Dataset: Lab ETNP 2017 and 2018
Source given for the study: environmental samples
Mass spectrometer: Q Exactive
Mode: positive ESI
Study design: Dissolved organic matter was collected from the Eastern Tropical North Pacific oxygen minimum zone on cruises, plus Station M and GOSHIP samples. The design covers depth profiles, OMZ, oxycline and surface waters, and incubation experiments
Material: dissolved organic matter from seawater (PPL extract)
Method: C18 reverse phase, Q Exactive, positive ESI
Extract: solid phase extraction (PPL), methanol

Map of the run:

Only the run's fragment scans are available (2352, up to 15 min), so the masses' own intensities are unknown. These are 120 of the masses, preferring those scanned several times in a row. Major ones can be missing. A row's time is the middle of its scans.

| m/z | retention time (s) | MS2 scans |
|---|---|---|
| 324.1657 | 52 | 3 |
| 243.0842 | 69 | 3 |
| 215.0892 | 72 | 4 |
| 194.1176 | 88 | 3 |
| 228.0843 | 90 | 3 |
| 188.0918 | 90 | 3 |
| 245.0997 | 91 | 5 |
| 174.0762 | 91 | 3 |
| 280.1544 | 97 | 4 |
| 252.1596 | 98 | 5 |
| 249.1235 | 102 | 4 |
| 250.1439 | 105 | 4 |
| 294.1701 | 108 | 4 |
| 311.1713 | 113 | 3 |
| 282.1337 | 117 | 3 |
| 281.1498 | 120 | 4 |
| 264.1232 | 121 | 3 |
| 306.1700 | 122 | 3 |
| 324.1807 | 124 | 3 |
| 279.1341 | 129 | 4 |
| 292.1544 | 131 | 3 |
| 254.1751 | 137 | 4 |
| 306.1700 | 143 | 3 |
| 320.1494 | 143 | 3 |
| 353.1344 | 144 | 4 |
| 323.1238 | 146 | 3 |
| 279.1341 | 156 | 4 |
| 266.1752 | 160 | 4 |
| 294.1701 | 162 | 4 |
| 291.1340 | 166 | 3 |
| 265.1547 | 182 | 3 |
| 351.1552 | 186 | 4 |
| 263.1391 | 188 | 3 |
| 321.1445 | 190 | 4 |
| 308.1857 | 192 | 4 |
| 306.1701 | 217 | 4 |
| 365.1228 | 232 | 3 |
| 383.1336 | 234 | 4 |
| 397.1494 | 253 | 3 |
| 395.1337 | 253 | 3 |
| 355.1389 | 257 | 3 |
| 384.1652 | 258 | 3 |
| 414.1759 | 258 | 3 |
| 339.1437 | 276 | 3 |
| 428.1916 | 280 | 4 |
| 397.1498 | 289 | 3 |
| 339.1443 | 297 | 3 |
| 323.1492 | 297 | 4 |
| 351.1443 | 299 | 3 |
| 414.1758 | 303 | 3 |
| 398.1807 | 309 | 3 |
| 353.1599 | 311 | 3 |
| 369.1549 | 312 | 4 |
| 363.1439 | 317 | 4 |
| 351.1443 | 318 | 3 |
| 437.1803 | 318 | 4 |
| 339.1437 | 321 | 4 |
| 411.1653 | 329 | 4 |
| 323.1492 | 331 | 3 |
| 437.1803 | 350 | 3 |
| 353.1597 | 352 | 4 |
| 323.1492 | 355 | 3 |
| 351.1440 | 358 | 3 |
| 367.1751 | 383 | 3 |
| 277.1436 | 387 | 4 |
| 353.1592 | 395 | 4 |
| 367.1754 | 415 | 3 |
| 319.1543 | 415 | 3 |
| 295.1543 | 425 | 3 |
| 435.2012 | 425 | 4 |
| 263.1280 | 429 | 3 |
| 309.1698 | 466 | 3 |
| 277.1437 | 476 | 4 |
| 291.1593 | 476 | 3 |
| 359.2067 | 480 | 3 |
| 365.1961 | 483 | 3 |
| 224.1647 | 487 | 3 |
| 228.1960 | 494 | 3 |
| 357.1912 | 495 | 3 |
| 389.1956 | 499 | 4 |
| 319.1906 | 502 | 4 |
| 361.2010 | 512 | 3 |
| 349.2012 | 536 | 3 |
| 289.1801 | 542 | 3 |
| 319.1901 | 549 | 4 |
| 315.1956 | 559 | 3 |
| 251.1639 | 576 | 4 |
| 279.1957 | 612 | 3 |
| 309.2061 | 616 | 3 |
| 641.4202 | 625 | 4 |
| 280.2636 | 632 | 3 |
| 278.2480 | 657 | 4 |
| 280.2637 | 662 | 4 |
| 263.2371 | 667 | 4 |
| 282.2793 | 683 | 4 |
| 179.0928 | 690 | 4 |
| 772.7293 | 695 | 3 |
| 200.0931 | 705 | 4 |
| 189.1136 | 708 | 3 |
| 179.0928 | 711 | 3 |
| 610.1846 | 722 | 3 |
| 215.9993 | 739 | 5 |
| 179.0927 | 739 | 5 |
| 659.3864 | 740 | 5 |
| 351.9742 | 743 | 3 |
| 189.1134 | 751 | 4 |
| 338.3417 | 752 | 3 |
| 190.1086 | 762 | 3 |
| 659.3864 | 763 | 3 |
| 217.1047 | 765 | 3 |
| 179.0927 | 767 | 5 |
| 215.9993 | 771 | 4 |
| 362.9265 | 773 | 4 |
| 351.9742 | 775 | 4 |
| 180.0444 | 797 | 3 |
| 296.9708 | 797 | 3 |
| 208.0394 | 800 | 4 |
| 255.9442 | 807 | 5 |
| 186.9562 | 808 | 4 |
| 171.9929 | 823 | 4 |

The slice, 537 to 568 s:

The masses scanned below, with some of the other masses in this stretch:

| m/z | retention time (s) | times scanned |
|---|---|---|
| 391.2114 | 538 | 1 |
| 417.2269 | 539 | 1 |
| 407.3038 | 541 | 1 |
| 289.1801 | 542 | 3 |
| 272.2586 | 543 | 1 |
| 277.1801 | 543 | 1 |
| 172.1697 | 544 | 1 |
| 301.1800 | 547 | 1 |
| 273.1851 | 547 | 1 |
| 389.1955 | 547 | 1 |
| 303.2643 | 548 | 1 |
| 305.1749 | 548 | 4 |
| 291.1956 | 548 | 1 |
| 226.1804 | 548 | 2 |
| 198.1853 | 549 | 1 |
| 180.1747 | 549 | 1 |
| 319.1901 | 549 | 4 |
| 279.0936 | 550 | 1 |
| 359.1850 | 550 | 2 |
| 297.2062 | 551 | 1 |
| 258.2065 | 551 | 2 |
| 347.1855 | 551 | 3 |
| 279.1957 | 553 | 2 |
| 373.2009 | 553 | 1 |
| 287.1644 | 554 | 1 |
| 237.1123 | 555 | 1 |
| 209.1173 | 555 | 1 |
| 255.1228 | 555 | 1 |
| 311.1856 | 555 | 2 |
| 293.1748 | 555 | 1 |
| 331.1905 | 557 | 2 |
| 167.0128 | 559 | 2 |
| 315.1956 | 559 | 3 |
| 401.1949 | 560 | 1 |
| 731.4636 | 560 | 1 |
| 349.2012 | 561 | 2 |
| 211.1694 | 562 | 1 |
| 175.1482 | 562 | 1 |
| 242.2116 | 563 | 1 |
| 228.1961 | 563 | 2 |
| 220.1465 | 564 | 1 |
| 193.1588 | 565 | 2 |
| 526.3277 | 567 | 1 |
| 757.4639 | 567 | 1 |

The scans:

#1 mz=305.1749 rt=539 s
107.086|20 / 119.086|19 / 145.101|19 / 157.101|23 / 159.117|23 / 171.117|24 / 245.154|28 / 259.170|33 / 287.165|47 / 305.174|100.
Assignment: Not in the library, but it fragments like parthenolide (C=C1C(=O)OC2C1CCC(C)=CCCC1(C)OC21) offset by +56.0262 = +C3H4O. (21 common, 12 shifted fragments) Formula C18H24O4, [M+H]+. The scaffold is a hypothesis.
Fragment ions: 305.174: precursor; 287.165: C18H23O3+; 259.170: C17H23O2+; 245.154: C16H21O2+; 171.117: C13H15+; 159.117: C12H15+; 157.101: C12H13+; 145.101: C11H13+; 119.086: C9H11+; 107.086: C8H11+

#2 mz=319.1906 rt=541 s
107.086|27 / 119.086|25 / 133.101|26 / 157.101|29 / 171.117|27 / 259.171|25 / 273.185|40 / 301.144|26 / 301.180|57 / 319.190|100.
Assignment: The ion is C19H27O4+. (p = 1.00).
Fragment ions: 319.190: precursor; 301.180: C19H25O3+; 273.185: C18H25O2+; 171.117: C13H15+; 157.101: C12H13+; 133.101: C10H13+; 119.086: C9H11+; 107.086: C8H11+

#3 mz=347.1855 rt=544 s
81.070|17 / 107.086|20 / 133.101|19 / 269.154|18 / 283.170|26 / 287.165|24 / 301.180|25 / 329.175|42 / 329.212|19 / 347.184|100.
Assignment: The ion is C20H27O5+. (p = 1.00).
Fragment ions: 347.184: precursor; 329.175: C20H25O4+; 301.180: C19H25O3+; 287.165: C18H23O3+; 283.170: C19H23O2+; 269.154: C18H21O2+; 133.101: C10H13+; 107.086: C8H11+; 81.070: C6H9+

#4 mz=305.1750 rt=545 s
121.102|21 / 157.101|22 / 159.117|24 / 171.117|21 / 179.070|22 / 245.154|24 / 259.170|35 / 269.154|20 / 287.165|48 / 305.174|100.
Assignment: The ion is C18H25O4+. (p = 1.00).
Fragment ions: 305.174: precursor; 287.165: C18H23O3+; 269.154: C18H21O2+; 259.170: C17H23O2+; 245.154: C16H21O2+; 179.070: C10H11O3+; 171.117: C13H15+; 159.117: C12H15+; 157.101: C12H13+; 121.102: C9H13+

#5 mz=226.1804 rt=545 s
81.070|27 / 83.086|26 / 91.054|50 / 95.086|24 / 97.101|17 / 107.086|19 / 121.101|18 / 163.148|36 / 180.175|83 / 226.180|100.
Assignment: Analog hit: Brassylic acid | O=C(O)CCCCCCCCCCCC(=O)O | [M+H-H2O]+ | delta -0.9840 | +HN -O. (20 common, 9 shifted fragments) Ion formula C13H24NO2+. The formula is firmer than the structure.
Fragment ions: 226.180: precursor; 180.175: C12H22N+; 163.148: C12H19+; 121.101: C9H13+; 107.086: C8H11+; 97.101: C7H13+; 95.086: C7H11+; 91.054: C7H7+; 83.086: C6H11+; 81.070: C6H9+

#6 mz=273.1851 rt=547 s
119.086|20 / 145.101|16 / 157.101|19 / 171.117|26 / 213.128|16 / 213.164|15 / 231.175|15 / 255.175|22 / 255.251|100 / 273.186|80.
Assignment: The ion is C18H25O2+. (p = 1.00).
Fragment ions: 273.186: precursor; 255.175: C18H23O+; 231.175: C16H23O+; 213.164: C16H21+; 213.128: C15H17O+; 171.117: C13H15+; 157.101: C12H13+; 145.101: C11H13+; 119.086: C9H11+

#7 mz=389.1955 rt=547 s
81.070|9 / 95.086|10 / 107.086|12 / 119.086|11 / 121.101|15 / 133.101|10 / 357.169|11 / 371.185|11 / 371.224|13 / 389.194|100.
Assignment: The ion is C22H29O6+. (p = 1.00).
Fragment ions: 389.194: precursor; 371.185: C22H27O5+; 357.169: C21H25O5+; 133.101: C10H13+; 121.101: C9H13+; 119.086: C9H11+; 107.086: C8H11+; 95.086: C7H11+; 81.070: C6H9+

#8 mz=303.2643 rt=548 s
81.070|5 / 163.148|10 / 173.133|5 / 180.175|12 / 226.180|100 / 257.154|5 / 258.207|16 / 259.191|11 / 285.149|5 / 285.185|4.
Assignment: Ion formula probably C16H35N2O3+. (p = 0.60).
Fragment ions: 258.207: C14H28NO3+; 226.180: C13H24NO2+; 163.148: C12H19+; 81.070: C6H9+

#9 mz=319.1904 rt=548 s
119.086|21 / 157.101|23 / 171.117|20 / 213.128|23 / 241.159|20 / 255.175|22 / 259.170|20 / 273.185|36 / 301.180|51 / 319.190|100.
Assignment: The ion is C19H27O4+. (p = 1.00).
Fragment ions: 319.190: precursor; 301.180: C19H25O3+; 273.185: C18H25O2+; 259.170: C17H23O2+; 255.175: C18H23O+; 241.159: C17H21O+; 213.128: C15H17O+; 171.117: C13H15+; 157.101: C12H13+; 119.086: C9H11+

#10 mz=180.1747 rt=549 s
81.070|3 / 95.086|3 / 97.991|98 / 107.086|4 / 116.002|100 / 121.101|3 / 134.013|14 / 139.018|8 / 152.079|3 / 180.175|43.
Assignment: The ion is C12H22N+. This scan alone may not settle the call. Some main peaks are unassigned, so the spectrum may be mixed.

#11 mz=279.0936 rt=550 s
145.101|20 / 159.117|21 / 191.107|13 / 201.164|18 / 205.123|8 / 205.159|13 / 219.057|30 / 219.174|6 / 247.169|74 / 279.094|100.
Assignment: The ion is C18H16OP+.

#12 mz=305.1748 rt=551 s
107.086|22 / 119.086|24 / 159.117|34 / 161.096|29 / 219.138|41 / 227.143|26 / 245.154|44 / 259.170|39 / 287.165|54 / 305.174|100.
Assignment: The ion is C18H25O4+. (p = 1.00).
Fragment ions: 305.174: precursor; 287.165: C18H23O3+; 259.170: C17H23O2+; 245.154: C16H21O2+; 227.143: C16H19O+; 219.138: C14H19O2+; 161.096: C11H13O+; 159.117: C12H15+; 119.086: C9H11+; 107.086: C8H11+

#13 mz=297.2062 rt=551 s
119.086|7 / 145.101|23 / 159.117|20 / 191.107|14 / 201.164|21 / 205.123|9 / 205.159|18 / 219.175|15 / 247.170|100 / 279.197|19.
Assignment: The ion is C17H29O4+. (p = 1.00).
Fragment ions: 247.170: C16H23O2+; 219.175: C15H23O+; 205.159: C14H21O+; 201.164: C15H21+; 159.117: C12H15+; 145.101: C11H13+; 119.086: C9H11+

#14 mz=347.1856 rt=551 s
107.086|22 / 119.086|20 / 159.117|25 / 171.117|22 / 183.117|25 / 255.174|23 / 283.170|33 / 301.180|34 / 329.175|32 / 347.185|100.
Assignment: The ion is C20H27O5+. (p = 1.00).
Fragment ions: 347.185: precursor; 329.175: C20H25O4+; 301.180: C19H25O3+; 283.170: C19H23O2+; 255.174: C18H23O+; 183.117: C14H15+; 171.117: C13H15+; 159.117: C12H15+; 119.086: C9H11+; 107.086: C8H11+

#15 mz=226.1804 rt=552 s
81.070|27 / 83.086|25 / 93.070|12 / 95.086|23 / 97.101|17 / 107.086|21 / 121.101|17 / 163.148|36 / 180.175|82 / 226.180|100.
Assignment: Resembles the [M+H-H2O]+ spectrum of Brassylic acid (O=C(O)CCCCCCCCCCCC(=O)O, m/z 227.1642); the precursor differs by +HN -O. (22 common, 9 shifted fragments) Ion formula C13H24NO2+. Most simply O replaced by NH (such as acid to amide), position undetermined. Treat the relationship as a lead only.
Fragment ions: 226.180: precursor; 180.175: C12H22N+; 163.148: C12H19+; 121.101: C9H13+; 107.086: C8H11+; 97.101: C7H13+; 95.086: C7H11+; 93.070: C7H9+; 83.086: C6H11+; 81.070: C6H9+

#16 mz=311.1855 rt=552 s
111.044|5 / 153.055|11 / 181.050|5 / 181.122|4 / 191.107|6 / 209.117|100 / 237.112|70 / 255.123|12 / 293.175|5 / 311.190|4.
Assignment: C17H27O5+; most likely C17H26O5 as [M+H]+. No structure assigned. (p = 0.83).
Fragment ions: 293.175: C17H25O4+; 255.123: C13H19O5+; 237.112: C13H17O4+; 209.117: C12H17O3+; 191.107: C12H15O2+; 181.050: C9H9O4+; 153.055: C8H9O3+; 111.044: C6H7O2+

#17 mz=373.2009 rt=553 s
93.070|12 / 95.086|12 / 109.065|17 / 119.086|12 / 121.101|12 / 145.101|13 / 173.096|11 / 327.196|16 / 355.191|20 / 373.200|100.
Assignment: The ion is C22H29O5+. (p = 0.99).
Fragment ions: 373.200: precursor; 355.191: C22H27O4+; 327.196: C21H27O3+; 173.096: C12H13O+; 145.101: C11H13+; 121.101: C9H13+; 119.086: C9H11+; 109.065: C7H9O+; 95.086: C7H11+; 93.070: C7H9+

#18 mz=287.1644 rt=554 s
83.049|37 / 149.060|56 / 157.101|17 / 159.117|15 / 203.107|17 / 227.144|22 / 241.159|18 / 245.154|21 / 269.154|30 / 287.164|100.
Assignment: The ion is C18H23O3+. (p = 1.00).
Fragment ions: 287.164: precursor; 269.154: C18H21O2+; 245.154: C16H21O2+; 241.159: C17H21O+; 227.144: C16H19O+; 203.107: C13H15O2+; 159.117: C12H15+; 157.101: C12H13+; 149.060: C9H9O2+; 83.049: C5H7O+

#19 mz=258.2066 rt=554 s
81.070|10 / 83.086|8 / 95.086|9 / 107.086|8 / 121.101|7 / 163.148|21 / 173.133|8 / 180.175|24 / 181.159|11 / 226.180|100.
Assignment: The ion is C14H28NO3+. (p = 1.00).
Fragment ions: 226.180: C13H24NO2+; 181.159: C12H21O+; 180.175: C12H22N+; 173.133: C13H17+; 163.148: C12H19+; 121.101: C9H13+; 107.086: C8H11+; 95.086: C7H11+; 83.086: C6H11+; 81.070: C6H9+

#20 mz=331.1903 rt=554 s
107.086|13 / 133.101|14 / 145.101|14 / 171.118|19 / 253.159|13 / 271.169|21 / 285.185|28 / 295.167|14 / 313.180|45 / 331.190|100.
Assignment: The ion is C20H27O4+. (p = 0.98).
Fragment ions: 331.190: precursor; 313.180: C20H25O3+; 285.185: C19H25O2+; 271.169: C18H23O2+; 253.159: C18H21O+; 171.118: C13H15+; 145.101: C11H13+; 133.101: C10H13+; 107.086: C8H11+

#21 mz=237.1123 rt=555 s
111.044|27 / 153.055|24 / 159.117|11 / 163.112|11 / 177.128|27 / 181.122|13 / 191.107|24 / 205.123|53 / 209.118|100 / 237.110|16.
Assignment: The ion is C13H17O4+. (p = 0.99).
Fragment ions: 237.110: precursor; 209.118: C12H17O3+; 191.107: C12H15O2+; 181.122: C11H17O2+; 163.112: C11H15O+; 159.117: C12H15+; 153.055: C8H9O3+; 111.044: C6H7O2+

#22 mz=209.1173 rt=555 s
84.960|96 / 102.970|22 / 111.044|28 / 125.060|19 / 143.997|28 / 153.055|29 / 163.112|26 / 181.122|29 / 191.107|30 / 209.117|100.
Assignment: The ion is C12H17O3+. (p = 0.99).
Fragment ions: 209.117: precursor; 191.107: C12H15O2+; 181.122: C11H17O2+; 163.112: C11H15O+; 153.055: C8H9O3+; 125.060: C7H9O2+; 111.044: C6H7O2+

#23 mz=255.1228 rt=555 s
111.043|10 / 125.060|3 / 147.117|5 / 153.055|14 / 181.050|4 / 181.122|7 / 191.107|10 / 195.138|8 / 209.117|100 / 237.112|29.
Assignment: C13H19O5+; most likely C13H18O5 as [M+H]+. No structure assigned. (p = 0.94).
Fragment ions: 237.112: C13H17O4+; 209.117: C12H17O3+; 191.107: C12H15O2+; 181.122: C11H17O2+; 153.055: C8H9O3+; 147.117: C11H15+
Chance of each structure for C13H18O5 [M+H]+: CC(=O)C(CC(=O)O)C1=C(O)CC(C)(C)CC1=O (0.26); CC1(C)CC(=O)C(=C(O)CCCC(=O)O)C(=O)C1 (0.22); CC1(C)CC2(C)CC(=O)C1C(C(=O)O)C2C(=O)O (0.09); none of these (0.43)

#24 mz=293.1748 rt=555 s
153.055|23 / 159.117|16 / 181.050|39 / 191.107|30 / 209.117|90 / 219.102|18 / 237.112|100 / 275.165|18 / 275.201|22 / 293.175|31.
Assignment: Comes out with scan 16, and together they fit one molecule, C17H26O5, as [M+H]+ there and [M+H-H2O]+ here. That would make the ion C17H25O4+.
Fragment ions: 293.175: precursor; 275.165: C17H23O3+; 237.112: C13H17O4+; 219.102: C13H15O3+; 209.117: C12H17O3+; 191.107: C12H15O2+; 181.050: C9H9O4+; 159.117: C12H15+; 153.055: C8H9O3+

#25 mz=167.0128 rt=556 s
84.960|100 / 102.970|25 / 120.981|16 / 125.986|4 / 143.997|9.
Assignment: Reads as inorganic or metal-containing ion. (p = 0.80)

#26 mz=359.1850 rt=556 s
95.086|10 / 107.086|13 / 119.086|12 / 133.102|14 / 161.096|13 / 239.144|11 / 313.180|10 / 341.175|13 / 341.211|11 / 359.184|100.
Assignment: The ion is C21H27O5+. (p = 0.99).
Fragment ions: 359.184: precursor; 341.175: C21H25O4+; 313.180: C20H25O3+; 239.144: C17H19O+; 161.096: C11H13O+; 133.102: C10H13+; 119.086: C9H11+; 107.086: C8H11+; 95.086: C7H11+

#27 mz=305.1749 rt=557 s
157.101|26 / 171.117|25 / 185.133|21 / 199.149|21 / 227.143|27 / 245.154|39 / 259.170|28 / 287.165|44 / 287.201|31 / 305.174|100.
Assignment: The ion is C18H25O4+. (p = 1.00).
Fragment ions: 305.174: precursor; 287.165: C18H23O3+; 259.170: C17H23O2+; 245.154: C16H21O2+; 227.143: C16H19O+; 199.149: C15H19+; 185.133: C14H17+; 171.117: C13H15+; 157.101: C12H13+

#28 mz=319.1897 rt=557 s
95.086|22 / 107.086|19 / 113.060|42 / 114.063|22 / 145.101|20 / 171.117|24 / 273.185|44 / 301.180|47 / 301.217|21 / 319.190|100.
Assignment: The ion is C19H27O4+. (p = 1.00).
Fragment ions: 319.190: precursor; 301.180: C19H25O3+; 273.185: C18H25O2+; 171.117: C13H15+; 145.101: C11H13+; 113.060: C6H9O2+; 107.086: C8H11+; 95.086: C7H11+

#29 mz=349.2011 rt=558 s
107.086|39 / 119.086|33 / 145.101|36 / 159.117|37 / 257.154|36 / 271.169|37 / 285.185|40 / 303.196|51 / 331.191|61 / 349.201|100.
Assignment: C20H29O5+; most likely C20H28O5 as [M+H]+. No structure assigned. (p = 0.81).
Fragment ions: 349.201: precursor; 331.191: C20H27O4+; 303.196: C19H27O3+; 285.185: C19H25O2+; 271.169: C18H23O2+; 257.154: C17H21O2+; 159.117: C12H15+; 145.101: C11H13+; 119.086: C9H11+; 107.086: C8H11+

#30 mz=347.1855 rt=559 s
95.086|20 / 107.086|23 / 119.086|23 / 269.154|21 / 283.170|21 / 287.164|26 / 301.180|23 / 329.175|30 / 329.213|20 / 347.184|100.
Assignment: The ion is C20H27O5+. (p = 0.99).
Fragment ions: 347.184: precursor; 329.175: C20H25O4+; 301.180: C19H25O3+; 287.164: C18H23O3+; 283.170: C19H23O2+; 269.154: C18H21O2+; 119.086: C9H11+; 107.086: C8H11+; 95.086: C7H11+

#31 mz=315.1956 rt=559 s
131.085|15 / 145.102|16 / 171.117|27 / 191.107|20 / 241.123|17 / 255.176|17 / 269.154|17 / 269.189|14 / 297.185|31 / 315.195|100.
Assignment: The ion is C20H27O3+. (p = 0.99).
Fragment ions: 315.195: precursor; 297.185: C20H25O2+; 269.154: C18H21O2+; 255.176: C18H23O+; 241.123: C16H17O2+; 191.107: C12H15O2+; 171.117: C13H15+; 145.102: C11H13+; 131.085: C10H11+

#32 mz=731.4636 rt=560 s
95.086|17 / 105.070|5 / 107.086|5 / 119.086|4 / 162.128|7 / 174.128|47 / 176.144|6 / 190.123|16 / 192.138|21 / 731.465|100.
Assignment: Formula candidates: C44H63N2O7+ 0.54. Top candidate: [M+H]+ of C44H62N2O7. Assuming C44H63N2O7+: fragment formulas: 192.138 C12H18NO+, 190.123 C12H16NO+, 176.144 C12H18N+, 174.128 C12H16N+, 162.128 C11H16N+, 119.086 C9H11+, 107.086 C8H11+, 105.070 C8H9+, 95.086 C7H11+. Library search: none.

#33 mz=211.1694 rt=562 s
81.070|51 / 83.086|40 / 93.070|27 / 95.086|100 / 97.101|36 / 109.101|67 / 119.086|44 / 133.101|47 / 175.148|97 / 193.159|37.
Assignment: Level 3: related to the [M+H-H2O]+ ion of 3-hydroxylauric acid, CCCCCCCCCC(O)CC(=O)O, with +C (+12.0000 Da). 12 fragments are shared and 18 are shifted. Ion formula C13H23O2+. Treat the relationship as a lead only.
Fragment ions: 193.159: C13H21O+; 175.148: C13H19+; 133.101: C10H13+; 109.101: C8H13+; 97.101: C7H13+; 95.086: C7H11+; 93.070: C7H9+; 83.086: C6H11+; 81.070: C6H9+

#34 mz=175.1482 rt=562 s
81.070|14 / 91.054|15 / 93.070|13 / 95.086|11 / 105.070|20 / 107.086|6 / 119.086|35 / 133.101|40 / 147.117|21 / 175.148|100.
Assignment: The ion is C13H19+. (p = 1.00).
Fragment ions: 175.148: precursor; 147.117: C11H15+; 133.101: C10H13+; 119.086: C9H11+; 107.086: C8H11+; 105.070: C8H9+; 95.086: C7H11+; 93.070: C7H9+; 91.054: C7H7+; 81.070: C6H9+
Chance of each structure for C13H20O [M+H-H2O]+: 2,5,5-trimethyl-1,3,6,7-tetrahydronaphthalen-2-ol, CC1(O)CC=C2C(=CCCC2(C)C)C1 (0.12); CC1=CC2=CC(O)CC(C)(C)C2CC1 (in silico) (0.03); none of these (0.85)

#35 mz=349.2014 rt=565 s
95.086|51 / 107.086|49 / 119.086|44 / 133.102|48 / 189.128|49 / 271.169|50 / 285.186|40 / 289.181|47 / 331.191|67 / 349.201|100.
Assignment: The ion is C20H29O5+. (p = 0.99).
Fragment ions: 349.201: precursor; 331.191: C20H27O4+; 289.181: C18H25O3+; 285.186: C19H25O2+; 271.169: C18H23O2+; 189.128: C13H17O+; 133.102: C10H13+; 119.086: C9H11+; 107.086: C8H11+; 95.086: C7H11+

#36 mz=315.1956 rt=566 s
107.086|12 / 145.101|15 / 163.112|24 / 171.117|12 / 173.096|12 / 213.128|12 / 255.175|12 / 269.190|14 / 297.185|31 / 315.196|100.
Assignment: The ion is C20H27O3+. (p = 1.00).
Fragment ions: 315.196: precursor; 297.185: C20H25O2+; 269.190: C19H25O+; 255.175: C18H23O+; 213.128: C15H17O+; 173.096: C12H13O+; 171.117: C13H15+; 163.112: C11H15O+; 145.101: C11H13+; 107.086: C8H11+

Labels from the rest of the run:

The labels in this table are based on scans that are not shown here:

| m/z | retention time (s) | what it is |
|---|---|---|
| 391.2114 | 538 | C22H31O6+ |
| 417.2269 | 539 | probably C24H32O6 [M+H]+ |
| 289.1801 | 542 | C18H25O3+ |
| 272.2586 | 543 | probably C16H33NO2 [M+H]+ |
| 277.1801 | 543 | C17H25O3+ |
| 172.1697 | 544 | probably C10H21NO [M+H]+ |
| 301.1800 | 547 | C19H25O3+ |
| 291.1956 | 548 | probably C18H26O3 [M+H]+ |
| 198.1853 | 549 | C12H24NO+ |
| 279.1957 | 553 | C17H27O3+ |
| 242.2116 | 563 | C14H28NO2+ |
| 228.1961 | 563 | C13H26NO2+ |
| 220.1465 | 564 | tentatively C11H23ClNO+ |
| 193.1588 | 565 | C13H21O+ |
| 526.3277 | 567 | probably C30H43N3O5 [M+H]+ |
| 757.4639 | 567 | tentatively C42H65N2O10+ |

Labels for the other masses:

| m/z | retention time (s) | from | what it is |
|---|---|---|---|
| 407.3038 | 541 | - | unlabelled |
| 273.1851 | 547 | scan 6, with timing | probably [M+H-H2O]+ of the molecule that gives 291.1956 (C18H26O3) |
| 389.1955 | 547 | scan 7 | C22H29O6+ |
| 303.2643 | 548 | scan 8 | tentatively C16H35N2O3+ |
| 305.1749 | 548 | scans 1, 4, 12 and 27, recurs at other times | probably C18H24O4 [M+H]+ (perhaps background, or a peak's tail) |
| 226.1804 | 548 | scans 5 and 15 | C13H24NO2+ |
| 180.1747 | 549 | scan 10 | probably C12H22N+ (the spectrum may be mixed) |
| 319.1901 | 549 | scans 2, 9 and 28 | C19H27O4+ |
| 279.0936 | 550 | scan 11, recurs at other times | probably C18H16OP+ (perhaps background, or a peak's tail) |
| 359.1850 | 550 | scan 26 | C21H27O5+ |
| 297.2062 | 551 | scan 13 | C17H29O4+ |
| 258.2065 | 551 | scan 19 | C14H28NO3+ |
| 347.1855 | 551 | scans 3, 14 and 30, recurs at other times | C20H27O5+ (perhaps background, or a peak's tail) |
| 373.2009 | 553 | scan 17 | C22H29O5+ |
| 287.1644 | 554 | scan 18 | C18H23O3+ |
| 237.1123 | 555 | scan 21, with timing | probably [M+H-H2O]+ of the molecule that gives 255.1228 (C13H18O5) |
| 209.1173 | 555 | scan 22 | C12H17O3+ |
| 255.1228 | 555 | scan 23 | probably C13H18O5 [M+H]+ |
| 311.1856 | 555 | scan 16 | probably C17H26O5 [M+H]+ |
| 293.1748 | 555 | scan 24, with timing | probably [M+H-H2O]+ of the molecule that gives 311.1856 (C17H26O5) |
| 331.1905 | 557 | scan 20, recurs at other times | C20H27O4+ (perhaps background, or a peak's tail) |
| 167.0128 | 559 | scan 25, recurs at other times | probably an inorganic or metal-containing ion (perhaps background, or a peak's tail) |
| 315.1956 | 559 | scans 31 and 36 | C20H27O3+ |
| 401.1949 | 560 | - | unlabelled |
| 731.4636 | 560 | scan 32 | unlabelled |
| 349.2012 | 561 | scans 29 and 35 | probably C20H28O5 [M+H]+ |
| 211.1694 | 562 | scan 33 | C13H23O2+ |
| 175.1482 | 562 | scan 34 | C13H19+ |

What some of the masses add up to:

- At 548 s, 2 masses probably come from one molecule, C18H26O3: 291.1956 [M+H]+ and 273.1851 [M+H-H2O]+.
- At 555 s, 2 masses probably come from one molecule, C13H18O5: 255.1228 [M+H]+ and 237.1123 [M+H-H2O]+.
- At 555 s, 2 masses probably come from one molecule, C17H26O5: 311.1856 [M+H]+ and 293.1748 [M+H-H2O]+.